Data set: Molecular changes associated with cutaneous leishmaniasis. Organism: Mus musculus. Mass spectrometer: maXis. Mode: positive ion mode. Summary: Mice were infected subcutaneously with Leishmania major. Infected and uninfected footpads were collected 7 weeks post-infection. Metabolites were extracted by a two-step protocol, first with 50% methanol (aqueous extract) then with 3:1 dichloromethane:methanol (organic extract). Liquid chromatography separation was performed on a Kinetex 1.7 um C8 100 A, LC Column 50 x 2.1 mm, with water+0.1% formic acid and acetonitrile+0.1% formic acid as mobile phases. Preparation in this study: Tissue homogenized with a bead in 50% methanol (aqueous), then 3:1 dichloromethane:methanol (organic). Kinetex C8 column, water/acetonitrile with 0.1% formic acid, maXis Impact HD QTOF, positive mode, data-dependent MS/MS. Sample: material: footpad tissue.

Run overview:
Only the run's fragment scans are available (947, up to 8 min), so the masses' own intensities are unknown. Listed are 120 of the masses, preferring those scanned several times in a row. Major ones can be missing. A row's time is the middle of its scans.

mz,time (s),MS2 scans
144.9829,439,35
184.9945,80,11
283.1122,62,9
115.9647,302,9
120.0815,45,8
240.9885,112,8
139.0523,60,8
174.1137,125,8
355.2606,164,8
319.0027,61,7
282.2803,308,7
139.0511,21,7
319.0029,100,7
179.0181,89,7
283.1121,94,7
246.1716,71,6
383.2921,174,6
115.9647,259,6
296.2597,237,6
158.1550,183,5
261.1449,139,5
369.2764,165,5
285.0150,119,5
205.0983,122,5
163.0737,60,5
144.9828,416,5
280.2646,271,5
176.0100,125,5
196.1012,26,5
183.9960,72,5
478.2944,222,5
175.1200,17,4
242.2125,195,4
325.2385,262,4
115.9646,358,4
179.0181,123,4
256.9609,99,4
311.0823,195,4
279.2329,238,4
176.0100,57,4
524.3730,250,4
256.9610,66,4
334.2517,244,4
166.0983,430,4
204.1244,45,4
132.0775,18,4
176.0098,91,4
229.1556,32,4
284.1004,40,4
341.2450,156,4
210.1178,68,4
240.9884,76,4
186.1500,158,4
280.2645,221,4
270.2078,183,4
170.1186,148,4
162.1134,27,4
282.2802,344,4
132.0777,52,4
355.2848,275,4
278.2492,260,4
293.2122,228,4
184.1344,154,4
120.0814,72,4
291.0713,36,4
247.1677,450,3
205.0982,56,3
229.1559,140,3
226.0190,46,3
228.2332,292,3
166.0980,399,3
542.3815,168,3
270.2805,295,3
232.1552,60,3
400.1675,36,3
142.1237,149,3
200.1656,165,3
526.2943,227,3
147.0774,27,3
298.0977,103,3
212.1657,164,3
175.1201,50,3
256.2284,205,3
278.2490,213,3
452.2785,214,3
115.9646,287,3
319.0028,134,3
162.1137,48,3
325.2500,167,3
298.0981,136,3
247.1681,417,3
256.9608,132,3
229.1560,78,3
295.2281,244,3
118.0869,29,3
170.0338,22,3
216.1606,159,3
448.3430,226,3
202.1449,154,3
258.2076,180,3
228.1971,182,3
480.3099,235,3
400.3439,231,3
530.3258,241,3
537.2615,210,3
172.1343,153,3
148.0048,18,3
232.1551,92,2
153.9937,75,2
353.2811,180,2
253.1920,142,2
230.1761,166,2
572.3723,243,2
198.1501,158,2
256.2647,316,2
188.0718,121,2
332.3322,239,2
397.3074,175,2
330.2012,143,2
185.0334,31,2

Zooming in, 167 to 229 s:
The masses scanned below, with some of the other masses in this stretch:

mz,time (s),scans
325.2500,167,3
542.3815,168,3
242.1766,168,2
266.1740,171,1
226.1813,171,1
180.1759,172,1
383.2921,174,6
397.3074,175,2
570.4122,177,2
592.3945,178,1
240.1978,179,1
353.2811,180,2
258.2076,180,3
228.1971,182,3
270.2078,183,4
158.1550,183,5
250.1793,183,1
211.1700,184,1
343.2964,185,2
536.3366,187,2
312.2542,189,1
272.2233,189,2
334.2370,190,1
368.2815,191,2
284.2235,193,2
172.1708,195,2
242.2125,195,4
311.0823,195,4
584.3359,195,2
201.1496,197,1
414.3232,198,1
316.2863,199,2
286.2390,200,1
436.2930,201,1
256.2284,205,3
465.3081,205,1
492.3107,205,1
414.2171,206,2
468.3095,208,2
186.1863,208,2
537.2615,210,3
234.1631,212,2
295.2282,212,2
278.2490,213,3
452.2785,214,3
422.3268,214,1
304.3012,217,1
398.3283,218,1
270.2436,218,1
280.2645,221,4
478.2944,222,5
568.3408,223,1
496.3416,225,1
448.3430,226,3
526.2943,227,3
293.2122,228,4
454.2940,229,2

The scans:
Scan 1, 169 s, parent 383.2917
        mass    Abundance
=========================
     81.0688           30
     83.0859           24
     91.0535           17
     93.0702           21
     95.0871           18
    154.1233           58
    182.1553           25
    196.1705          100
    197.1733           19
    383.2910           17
The ion is C21H39N2O4+. Confidence 0.96.
Fragment ions:
- 81.0688 C6H9+
- 83.0859 C6H11+
- 91.0535 C7H7+
- 93.0702 C7H9+
- 95.0871 C7H11+
- 154.1233 C9H16NO+
- 182.1553 C11H20NO+
- 196.1705 C12H22NO+ (loss of C9H17NO3)
- 383.2910 precursor

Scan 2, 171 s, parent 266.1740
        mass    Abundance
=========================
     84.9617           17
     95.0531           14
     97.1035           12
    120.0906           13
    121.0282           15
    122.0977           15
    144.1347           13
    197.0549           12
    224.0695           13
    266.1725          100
The ion is C13H25NNaO3+. This ion alone may not settle the call.

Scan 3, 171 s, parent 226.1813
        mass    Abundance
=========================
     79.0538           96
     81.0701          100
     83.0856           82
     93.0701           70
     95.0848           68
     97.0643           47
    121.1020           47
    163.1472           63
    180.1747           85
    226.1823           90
Level 3: related to the [M+H-H2O]+ ion of Brassylic acid, O=C(O)CCCCCCCCCCCC(=O)O, with +HN -O (-0.9840 Da). Ion formula C13H24NO2+. The scaffold is a hypothesis.
Fragment ions:
- 79.0538 C6H7+ (loss of C7H17NO2)
- 81.0701 C6H9+ (loss of C7H15NO2)
- 83.0856 C6H11+ (loss of C7H13NO2)
- 93.0701 C7H9+ (loss of C6H15NO2)
- 95.0848 C7H11+ (loss of C6H13NO2)
- 97.0643 C6H9O+ (loss of C7H15NO)
- 121.1020 C9H13+ (loss of C4H11NO2)
- 163.1472 C12H19+ (loss of CH5NO2)
- 180.1747 C12H22N+ (loss of CH2O2)
- 226.1823 precursor

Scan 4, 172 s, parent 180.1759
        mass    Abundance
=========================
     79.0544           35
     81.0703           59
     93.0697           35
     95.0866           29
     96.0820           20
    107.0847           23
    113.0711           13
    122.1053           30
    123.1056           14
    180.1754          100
The ion is C12H22N+. May be an in-source fragment. Confidence 0.99.
Fragment ions:
- 79.0544 C6H7+ (loss of C6H15N)
- 81.0703 C6H9+ (loss of C6H13N)
- 93.0697 C7H9+ (loss of C5H13N)
- 95.0866 C7H11+ (loss of C5H11N)
- 96.0820 C6H10N+ (loss of C6H12)
- 107.0847 C8H11+ (loss of C4H11N)
- 180.1754 precursor

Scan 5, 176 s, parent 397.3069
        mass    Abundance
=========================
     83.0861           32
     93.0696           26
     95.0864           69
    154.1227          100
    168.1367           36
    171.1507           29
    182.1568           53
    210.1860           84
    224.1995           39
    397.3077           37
The ion is C22H41N2O4+. Confidence 0.94.
Fragment ions:
- 83.0861 C6H11+
- 93.0696 C7H9+
- 95.0864 C7H11+
- 154.1227 C9H16NO+
- 171.1507 C9H19N2O+
- 210.1860 C13H24NO+ (loss of C9H17NO3)
- 224.1995 C14H26NO+ (loss of C8H15NO3)
- 397.3077 precursor

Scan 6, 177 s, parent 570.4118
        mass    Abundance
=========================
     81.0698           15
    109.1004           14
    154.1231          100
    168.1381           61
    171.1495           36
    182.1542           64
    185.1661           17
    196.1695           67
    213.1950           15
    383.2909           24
Unknown.

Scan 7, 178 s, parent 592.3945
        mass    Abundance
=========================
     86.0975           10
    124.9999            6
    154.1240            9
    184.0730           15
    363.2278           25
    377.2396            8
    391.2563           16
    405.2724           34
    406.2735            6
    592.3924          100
Small ions: 154.1240 C9H16NO+, 86.0975 C5H12N+.

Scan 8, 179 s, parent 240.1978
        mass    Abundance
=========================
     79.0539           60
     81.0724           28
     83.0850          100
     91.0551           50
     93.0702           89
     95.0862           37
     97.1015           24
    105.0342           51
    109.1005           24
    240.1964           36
Best ion formula, uncertain: C14H26NO2+. Confidence 0.79.
Fragment ions:
- 79.0539 C6H7+ (loss of C8H19NO2)
- 83.0850 C6H11+ (loss of C8H15NO2)
- 91.0551 C7H7+
- 93.0702 C7H9+ (loss of C7H17NO2)
- 95.0862 C7H11+ (loss of C7H15NO2)
- 97.1015 C7H13+ (loss of C7H13NO2)
- 105.0342 C7H5O+
- 109.1005 C8H13+ (loss of C6H13NO2)
- 240.1964 precursor

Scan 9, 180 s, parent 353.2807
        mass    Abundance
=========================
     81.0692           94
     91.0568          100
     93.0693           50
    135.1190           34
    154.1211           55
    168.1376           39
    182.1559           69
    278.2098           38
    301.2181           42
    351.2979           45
Unassigned.

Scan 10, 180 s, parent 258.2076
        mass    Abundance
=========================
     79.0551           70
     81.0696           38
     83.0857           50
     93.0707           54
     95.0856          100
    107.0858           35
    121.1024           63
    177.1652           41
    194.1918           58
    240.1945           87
Ion C14H28NO3+, likely [M+H]+ of C14H27NO3; structure open. Confidence 0.96.
Structure candidates for C14H27NO3 [M+H]+, most likely first:
- 14-amino-14-oxotetradecanoic acid, NC(=O)CCCCCCCCCCCCC(=O)O (in silico), p=0.15
- other, p=0.85
Fragment ions:
- 79.0551 C6H7+
- 81.0696 C6H9+ (loss of C8H19NO3)
- 83.0857 C6H11+ (loss of C8H17NO3)
- 93.0707 C7H9+
- 95.0856 C7H11+ (loss of C7H17NO3)
- 107.0858 C8H11+
- 121.1024 C9H13+
- 177.1652 C13H21+
- 194.1918 C13H24N+ (loss of CH2O2 + H2O)
- 240.1945 C14H26NO2+ (loss of H2O)

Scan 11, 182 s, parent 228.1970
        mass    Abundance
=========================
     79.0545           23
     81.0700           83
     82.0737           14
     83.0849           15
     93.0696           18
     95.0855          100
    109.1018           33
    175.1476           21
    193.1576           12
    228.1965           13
The ion is C13H26NO2+. Confidence 0.98.
Fragment ions:
- 79.0545 C6H7+
- 81.0700 C6H9+ (loss of C7H17NO2)
- 83.0849 C6H11+ (loss of C7H15NO2)
- 93.0696 C7H9+
- 95.0855 C7H11+ (loss of C6H15NO2)
- 109.1018 C8H13+ (loss of C5H13NO2)
- 175.1476 C13H19+ (loss of 2 H2O + NH3)
- 193.1576 C13H21O+ (loss of H2O + NH3)
- 228.1965 precursor

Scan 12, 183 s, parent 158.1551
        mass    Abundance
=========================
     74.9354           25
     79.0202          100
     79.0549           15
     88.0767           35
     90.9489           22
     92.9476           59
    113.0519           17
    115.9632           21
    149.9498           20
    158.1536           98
Ion C9H20NO+, likely [M+H]+ of C9H19NO; structure open. Much of the strong signal is not assigned to this ion.

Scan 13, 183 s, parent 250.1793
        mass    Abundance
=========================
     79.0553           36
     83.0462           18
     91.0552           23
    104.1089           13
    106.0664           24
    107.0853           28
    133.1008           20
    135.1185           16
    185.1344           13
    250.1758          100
Small ions: 91.0552 C7H7+, 79.0553 C6H7+. Commonly read as 91.0552 (benzyl or tropylium), though other structures fit. Tentative formulas, best first: C15H24NO2+, score 0.35.

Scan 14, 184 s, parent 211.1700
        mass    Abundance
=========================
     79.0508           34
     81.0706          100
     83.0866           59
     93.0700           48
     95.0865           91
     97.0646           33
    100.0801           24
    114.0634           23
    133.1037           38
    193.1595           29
The ion is C13H23O2+.

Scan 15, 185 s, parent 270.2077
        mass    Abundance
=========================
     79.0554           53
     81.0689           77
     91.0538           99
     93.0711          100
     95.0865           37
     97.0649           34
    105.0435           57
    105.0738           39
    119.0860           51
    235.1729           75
Ion C15H28NO3+, likely [M+H]+ of C15H27NO3; structure open. Confidence 0.71.
Fragment ions:
- 79.0554 C6H7+ (loss of C9H21NO3)
- 81.0689 C6H9+ (loss of C9H19NO3)
- 91.0538 C7H7+
- 93.0711 C7H9+ (loss of C8H19NO3)
- 95.0865 C7H11+ (loss of C8H17NO3)
- 97.0649 C6H9O+ (loss of C9H19NO2)
- 119.0860 C9H11+

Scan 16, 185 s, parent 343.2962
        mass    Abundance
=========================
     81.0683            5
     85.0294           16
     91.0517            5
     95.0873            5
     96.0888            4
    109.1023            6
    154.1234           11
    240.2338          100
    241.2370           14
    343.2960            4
[M]+ of C19H39N2O3: Lauramidopropyl betaine, CCCCCCCCCCCC(=O)NCCC[N+](C)(C)CC(=O)[O-], or an isomer much like it. Confidence 0.93.
Fragment ions:
- 85.0294 C4H5O2+
- 91.0517 C2H7N2O2+
- 109.1023 C8H13+
- 154.1234 C9H16NO+ (loss of C10H23NO2)
- 240.2338 C15H30NO+ (loss of C4H9NO2)
- 343.2960 precursor

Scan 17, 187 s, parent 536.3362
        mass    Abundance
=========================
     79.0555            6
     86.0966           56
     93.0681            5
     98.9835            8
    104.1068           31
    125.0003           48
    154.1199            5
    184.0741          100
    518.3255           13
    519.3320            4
Ion C26H51NO8P+, likely [M+H]+ of C26H50NO8P; structure open. Confidence 0.97.
Fragment ions:
- 79.0555 C6H7+
- 86.0966 C5H12N+
- 98.9835 H4O4P+
- 104.1068 C5H14NO+
- 125.0003 C2H6O4P+
- 184.0741 C5H15NO4P+
- 518.3255 C26H49NO7P+ (loss of H2O)

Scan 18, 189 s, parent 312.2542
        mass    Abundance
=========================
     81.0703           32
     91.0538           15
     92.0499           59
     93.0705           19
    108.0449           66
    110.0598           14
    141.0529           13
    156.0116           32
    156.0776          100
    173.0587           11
Tentative formulas, best first: C18H34NO3+, score 0.51. The first would be C18H33NO3 as [M+H]+. Assuming C18H34NO3+: assigned ions: 110.0598 C6H8NO+, 108.0449 C6H6NO+, 93.0705 C7H9+, 92.0499 C6H6N+, 91.0538 C7H7+, 81.0703 C6H9+.

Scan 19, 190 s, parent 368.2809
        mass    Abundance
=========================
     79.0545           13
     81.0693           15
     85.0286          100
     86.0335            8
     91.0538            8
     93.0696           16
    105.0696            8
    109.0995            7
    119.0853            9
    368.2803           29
The ion is C21H38NO4+. Confidence 1.00.
Fragment ions:
- 79.0545 C6H7+
- 81.0693 C6H9+
- 85.0286 C4H5O2+
- 91.0538 C7H7+
- 93.0696 C7H9+
- 105.0696 C8H9+
- 119.0853 C9H11+
- 368.2803 precursor

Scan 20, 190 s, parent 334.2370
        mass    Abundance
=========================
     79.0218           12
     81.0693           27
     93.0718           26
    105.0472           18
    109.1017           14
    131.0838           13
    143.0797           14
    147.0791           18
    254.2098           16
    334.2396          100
Best ion formula, uncertain: C20H32NO3+. This scan alone may not settle the call.

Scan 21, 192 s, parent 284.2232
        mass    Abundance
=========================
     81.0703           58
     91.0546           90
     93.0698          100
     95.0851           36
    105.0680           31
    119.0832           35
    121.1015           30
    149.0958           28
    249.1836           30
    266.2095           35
Best ion formula, uncertain: C16H30NO3+. Confidence 0.87.
Fragment ions:
- 81.0703 C6H9+
- 91.0546 C7H7+
- 93.0698 C7H9+ (loss of C9H21NO3)
- 95.0851 C7H11+ (loss of C9H19NO3)
- 121.1015 C9H13+ (loss of C7H17NO3)
- 149.0958 C10H13O+
- 249.1836 C16H25O2+ (loss of H2O + NH3)
- 266.2095 C16H28NO2+ (loss of H2O)

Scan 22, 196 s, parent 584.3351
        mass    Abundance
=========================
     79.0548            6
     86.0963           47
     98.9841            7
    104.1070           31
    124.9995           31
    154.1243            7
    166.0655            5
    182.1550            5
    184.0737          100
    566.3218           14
Tentatively the lipid LPC 22:6;O (C30H50NO8P, [M+H]+). Confidence 0.57.
Fragment ions:
- 79.0548 C6H7+
- 86.0963 C5H12N+
- 98.9841 H4O4P+
- 104.1070 C5H14NO+
- 124.9995 C2H6O4P+
- 154.1243 C9H16NO+
- 166.0655 C12H8N+
- 182.1550 C11H20NO+
- 184.0737 C5H15NO4P+
- 566.3218 C30H49NO7P+ (loss of H2O)

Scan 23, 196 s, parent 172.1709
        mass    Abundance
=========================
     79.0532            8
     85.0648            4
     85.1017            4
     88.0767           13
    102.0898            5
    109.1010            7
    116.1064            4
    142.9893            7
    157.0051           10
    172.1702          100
Best ion formula, uncertain: C10H22NO+.

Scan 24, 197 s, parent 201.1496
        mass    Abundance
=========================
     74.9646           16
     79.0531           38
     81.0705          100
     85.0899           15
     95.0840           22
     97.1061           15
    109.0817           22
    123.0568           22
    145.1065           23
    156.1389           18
Ion C11H21O3+, likely [M+H]+ of C11H20O3; structure open. Much of the strong signal is not assigned to this ion.

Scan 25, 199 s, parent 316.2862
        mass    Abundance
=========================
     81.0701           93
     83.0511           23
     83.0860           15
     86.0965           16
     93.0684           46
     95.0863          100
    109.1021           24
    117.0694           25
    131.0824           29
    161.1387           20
Best ion formula, uncertain: C18H38NO3+. Confidence 0.76.
Fragment ions:
- 81.0701 C6H9+
- 83.0860 C6H11+
- 86.0965 C5H12N+
- 95.0863 C7H11+
- 109.1021 C8H13+
- 117.0694 C9H9+

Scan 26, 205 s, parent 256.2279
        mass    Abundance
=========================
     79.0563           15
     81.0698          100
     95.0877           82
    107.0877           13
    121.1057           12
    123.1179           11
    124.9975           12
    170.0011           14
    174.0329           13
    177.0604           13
The ion is C15H30NO2+. Much of the strong signal is not assigned to this ion.

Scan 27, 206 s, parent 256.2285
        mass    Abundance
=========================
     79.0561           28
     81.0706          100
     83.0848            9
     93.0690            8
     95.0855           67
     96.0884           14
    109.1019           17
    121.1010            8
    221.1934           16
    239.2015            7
The ion is C15H30NO2+. Confidence 0.97.
Fragment ions:
- 81.0706 C6H9+ (loss of C9H21NO2)
- 83.0848 C6H11+ (loss of C9H19NO2)
- 93.0690 C7H9+
- 95.0855 C7H11+ (loss of C8H19NO2)
- 109.1019 C8H13+ (loss of C7H17NO2)
- 121.1010 C9H13+
- 239.2015 C15H27O2+ (loss of NH3)

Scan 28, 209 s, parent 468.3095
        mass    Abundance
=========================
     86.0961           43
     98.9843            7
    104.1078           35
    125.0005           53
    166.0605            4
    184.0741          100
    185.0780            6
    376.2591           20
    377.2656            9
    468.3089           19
[M+H]+ of LPC 14:0, C22H46NO7P (rule-based lipid annotation).
Fragment ions:
- 86.0961 C5H12N+
- 98.9843 H4O4P+
- 104.1078 C5H14NO+
- 125.0005 C2H6O4P+
- 184.0741 C5H15NO4P+
- 376.2591 C19H39NO4P+ (loss of C3H8O3)
- 468.3089 precursor

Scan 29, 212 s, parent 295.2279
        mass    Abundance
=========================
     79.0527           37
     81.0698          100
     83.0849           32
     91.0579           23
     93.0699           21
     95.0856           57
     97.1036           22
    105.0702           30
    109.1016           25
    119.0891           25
The ion is C18H31O3+.

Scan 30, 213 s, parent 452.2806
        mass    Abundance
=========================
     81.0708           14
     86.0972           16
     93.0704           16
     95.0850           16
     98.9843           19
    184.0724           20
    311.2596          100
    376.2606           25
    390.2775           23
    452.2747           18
The ion is C21H43NO7P+. Confidence 0.99.
Fragment ions:
- 81.0708 C6H9+
- 86.0972 C5H12N+
- 93.0704 C7H9+
- 95.0850 C7H11+
- 98.9843 H4O4P+
- 184.0724 C5H15NO4P+
- 311.2596 C19H35O3+ (loss of C2H8NO4P)
- 376.2606 C19H39NO4P+ (loss of C2H4O3)
- 390.2775 C20H41NO4P+ (loss of CH2O3)
- 452.2747 precursor

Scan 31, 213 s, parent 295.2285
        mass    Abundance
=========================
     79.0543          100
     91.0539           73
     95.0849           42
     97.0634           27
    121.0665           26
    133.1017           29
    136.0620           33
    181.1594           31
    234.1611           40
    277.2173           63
The ion is C18H31O3+. Confidence 0.98.
Fragment ions:
- 79.0543 C6H7+
- 91.0539 C7H7+
- 95.0849 C7H11+
- 121.0665 C8H9O+ (loss of C10H22O2)
- 133.1017 C10H13+ (loss of C8H18O3)
- 181.1594 C12H21O+ (loss of C6H10O2)
- 277.2173 C18H29O2+ (loss of H2O)

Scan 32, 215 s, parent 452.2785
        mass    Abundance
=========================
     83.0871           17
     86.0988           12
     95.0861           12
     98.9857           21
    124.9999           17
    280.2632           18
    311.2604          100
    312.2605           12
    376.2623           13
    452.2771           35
The ion is C21H43NO7P+. Confidence 0.99. Likely class: Glycerophospholipids.
Fragment ions:
- 83.0871 C6H11+
- 95.0861 C7H11+
- 98.9857 H4O4P+
- 124.9999 C2H6O4P+
- 280.2632 C18H34NO+ (loss of C3H9O6P)
- 311.2604 C19H35O3+ (loss of C2H8NO4P)
- 376.2623 C19H39NO4P+ (loss of C2H4O3)
- 452.2771 precursor

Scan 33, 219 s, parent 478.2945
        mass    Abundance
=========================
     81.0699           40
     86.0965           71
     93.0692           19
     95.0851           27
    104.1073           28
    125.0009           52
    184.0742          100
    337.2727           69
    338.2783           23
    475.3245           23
The ion is C23H45NO7P+. Confidence 1.00. Likely class: Glycerophospholipids.
Fragment ions:
- 81.0699 C6H9+
- 86.0965 C5H12N+
- 93.0692 C7H9+
- 95.0851 C7H11+
- 104.1073 C5H14NO+
- 125.0009 C2H6O4P+
- 184.0742 C5H15NO4P+
- 337.2727 C21H37O3+ (loss of C2H8NO4P)

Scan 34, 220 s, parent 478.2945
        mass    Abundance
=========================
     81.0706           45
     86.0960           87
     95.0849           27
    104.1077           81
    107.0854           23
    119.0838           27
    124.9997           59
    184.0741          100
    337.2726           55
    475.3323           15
The ion is C23H45NO7P+. Confidence 1.00. Likely class: Glycerophospholipids.
Fragment ions:
- 81.0706 C6H9+
- 86.0960 C5H12N+
- 95.0849 C7H11+
- 104.1077 C5H14NO+
- 107.0854 C8H11+
- 124.9997 C2H6O4P+
- 184.0741 C5H15NO4P+
- 337.2726 C21H37O3+ (loss of C2H8NO4P)

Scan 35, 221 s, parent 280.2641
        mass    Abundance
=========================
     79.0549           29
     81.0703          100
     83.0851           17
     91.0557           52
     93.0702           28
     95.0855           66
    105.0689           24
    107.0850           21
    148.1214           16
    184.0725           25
Tentatively the lipid FA 18:2 amide (C18H33NO, [M+H]+). Confidence 0.56.
Fragment ions:
- 79.0549 C6H7+
- 81.0703 C6H9+ (loss of C12H25NO)
- 83.0851 C6H11+ (loss of C12H23NO)
- 91.0557 C7H7+
- 93.0702 C7H9+ (loss of C11H25NO)
- 95.0855 C7H11+ (loss of C11H23NO)
- 105.0689 C8H9+
- 107.0850 C8H11+ (loss of C10H23NO)

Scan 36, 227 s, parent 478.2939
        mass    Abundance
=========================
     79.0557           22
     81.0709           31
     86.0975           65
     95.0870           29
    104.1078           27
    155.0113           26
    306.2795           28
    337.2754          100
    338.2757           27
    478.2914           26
Best ion formula, uncertain: C23H45NO7P+. Confidence 0.58.
Fragment ions:
- 79.0557 C6H7+
- 81.0709 C6H9+
- 86.0975 C5H12N+
- 95.0870 C7H11+
- 104.1078 C5H14NO+
- 155.0113 C3H8O5P+
- 306.2795 C20H36NO+ (loss of C3H9O6P)
- 337.2754 C21H37O3+ (loss of C2H8NO4P)
- 478.2914 precursor

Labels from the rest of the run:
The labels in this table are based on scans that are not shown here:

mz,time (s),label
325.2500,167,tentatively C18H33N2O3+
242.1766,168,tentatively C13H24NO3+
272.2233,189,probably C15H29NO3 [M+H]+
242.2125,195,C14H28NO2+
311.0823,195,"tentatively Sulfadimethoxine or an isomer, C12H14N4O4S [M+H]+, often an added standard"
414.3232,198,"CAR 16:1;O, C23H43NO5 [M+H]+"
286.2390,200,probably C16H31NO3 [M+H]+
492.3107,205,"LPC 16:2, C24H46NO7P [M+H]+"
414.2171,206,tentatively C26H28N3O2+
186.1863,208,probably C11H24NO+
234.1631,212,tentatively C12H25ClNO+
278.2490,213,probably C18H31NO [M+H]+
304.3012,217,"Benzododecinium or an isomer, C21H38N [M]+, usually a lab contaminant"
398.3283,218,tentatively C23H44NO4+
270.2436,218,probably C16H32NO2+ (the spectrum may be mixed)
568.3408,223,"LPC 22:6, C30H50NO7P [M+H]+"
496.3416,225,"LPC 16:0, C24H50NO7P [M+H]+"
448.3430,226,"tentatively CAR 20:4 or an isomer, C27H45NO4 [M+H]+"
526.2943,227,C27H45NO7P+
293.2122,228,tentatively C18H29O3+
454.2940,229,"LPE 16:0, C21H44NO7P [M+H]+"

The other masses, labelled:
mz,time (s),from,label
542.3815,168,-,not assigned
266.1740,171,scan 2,probably C13H25NNaO3+
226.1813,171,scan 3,C13H24NO2+
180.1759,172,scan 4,C12H22N+
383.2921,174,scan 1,C21H39N2O4+
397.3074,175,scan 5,C22H41N2O4+
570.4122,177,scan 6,not assigned
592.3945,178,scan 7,not assigned
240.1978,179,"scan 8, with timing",probably [M+H-H2O]+ of the molecule that gives 258.2076 (C14H27NO3)
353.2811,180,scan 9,not assigned
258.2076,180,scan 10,probably C14H27NO3 [M+H]+
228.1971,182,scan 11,C13H26NO2+
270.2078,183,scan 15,probably C15H27NO3 [M+H]+
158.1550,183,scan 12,probably C9H19NO [M+H]+ (the spectrum may be mixed)
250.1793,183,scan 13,not assigned
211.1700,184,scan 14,probably C13H23O2+
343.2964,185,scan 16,"Lauramidopropyl betaine or an isomer, C19H39N2O3 [M]+, usually a lab contaminant"
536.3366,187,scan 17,probably C26H50NO8P [M+H]+
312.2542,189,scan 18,not assigned
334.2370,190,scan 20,tentatively C20H32NO3+
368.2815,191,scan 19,C21H38NO4+
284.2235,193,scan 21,tentatively C16H30NO3+
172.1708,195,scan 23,tentatively C10H22NO+
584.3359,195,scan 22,"tentatively LPC 22:6;O, C30H50NO8P [M+H]+"
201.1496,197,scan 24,probably C11H20O3 [M+H]+ (the spectrum may be mixed)
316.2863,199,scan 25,tentatively C18H38NO3+
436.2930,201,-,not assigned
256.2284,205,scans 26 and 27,probably C15H30NO2+ (the spectrum may be mixed)
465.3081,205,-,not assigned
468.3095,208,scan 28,"LPC 14:0, C22H46NO7P [M+H]+"
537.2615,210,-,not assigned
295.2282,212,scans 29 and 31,probably C18H31O3+
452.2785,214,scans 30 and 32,C21H43NO7P+
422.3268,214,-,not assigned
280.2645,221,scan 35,"tentatively FA 18:2 amide, C18H33NO [M+H]+"
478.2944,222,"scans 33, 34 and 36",C23H45NO7P+

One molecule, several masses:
- At 180 s, 2 masses probably come from one molecule, C14H27NO3: 258.2076 [M+H]+ and 240.1978 [M+H-H2O]+.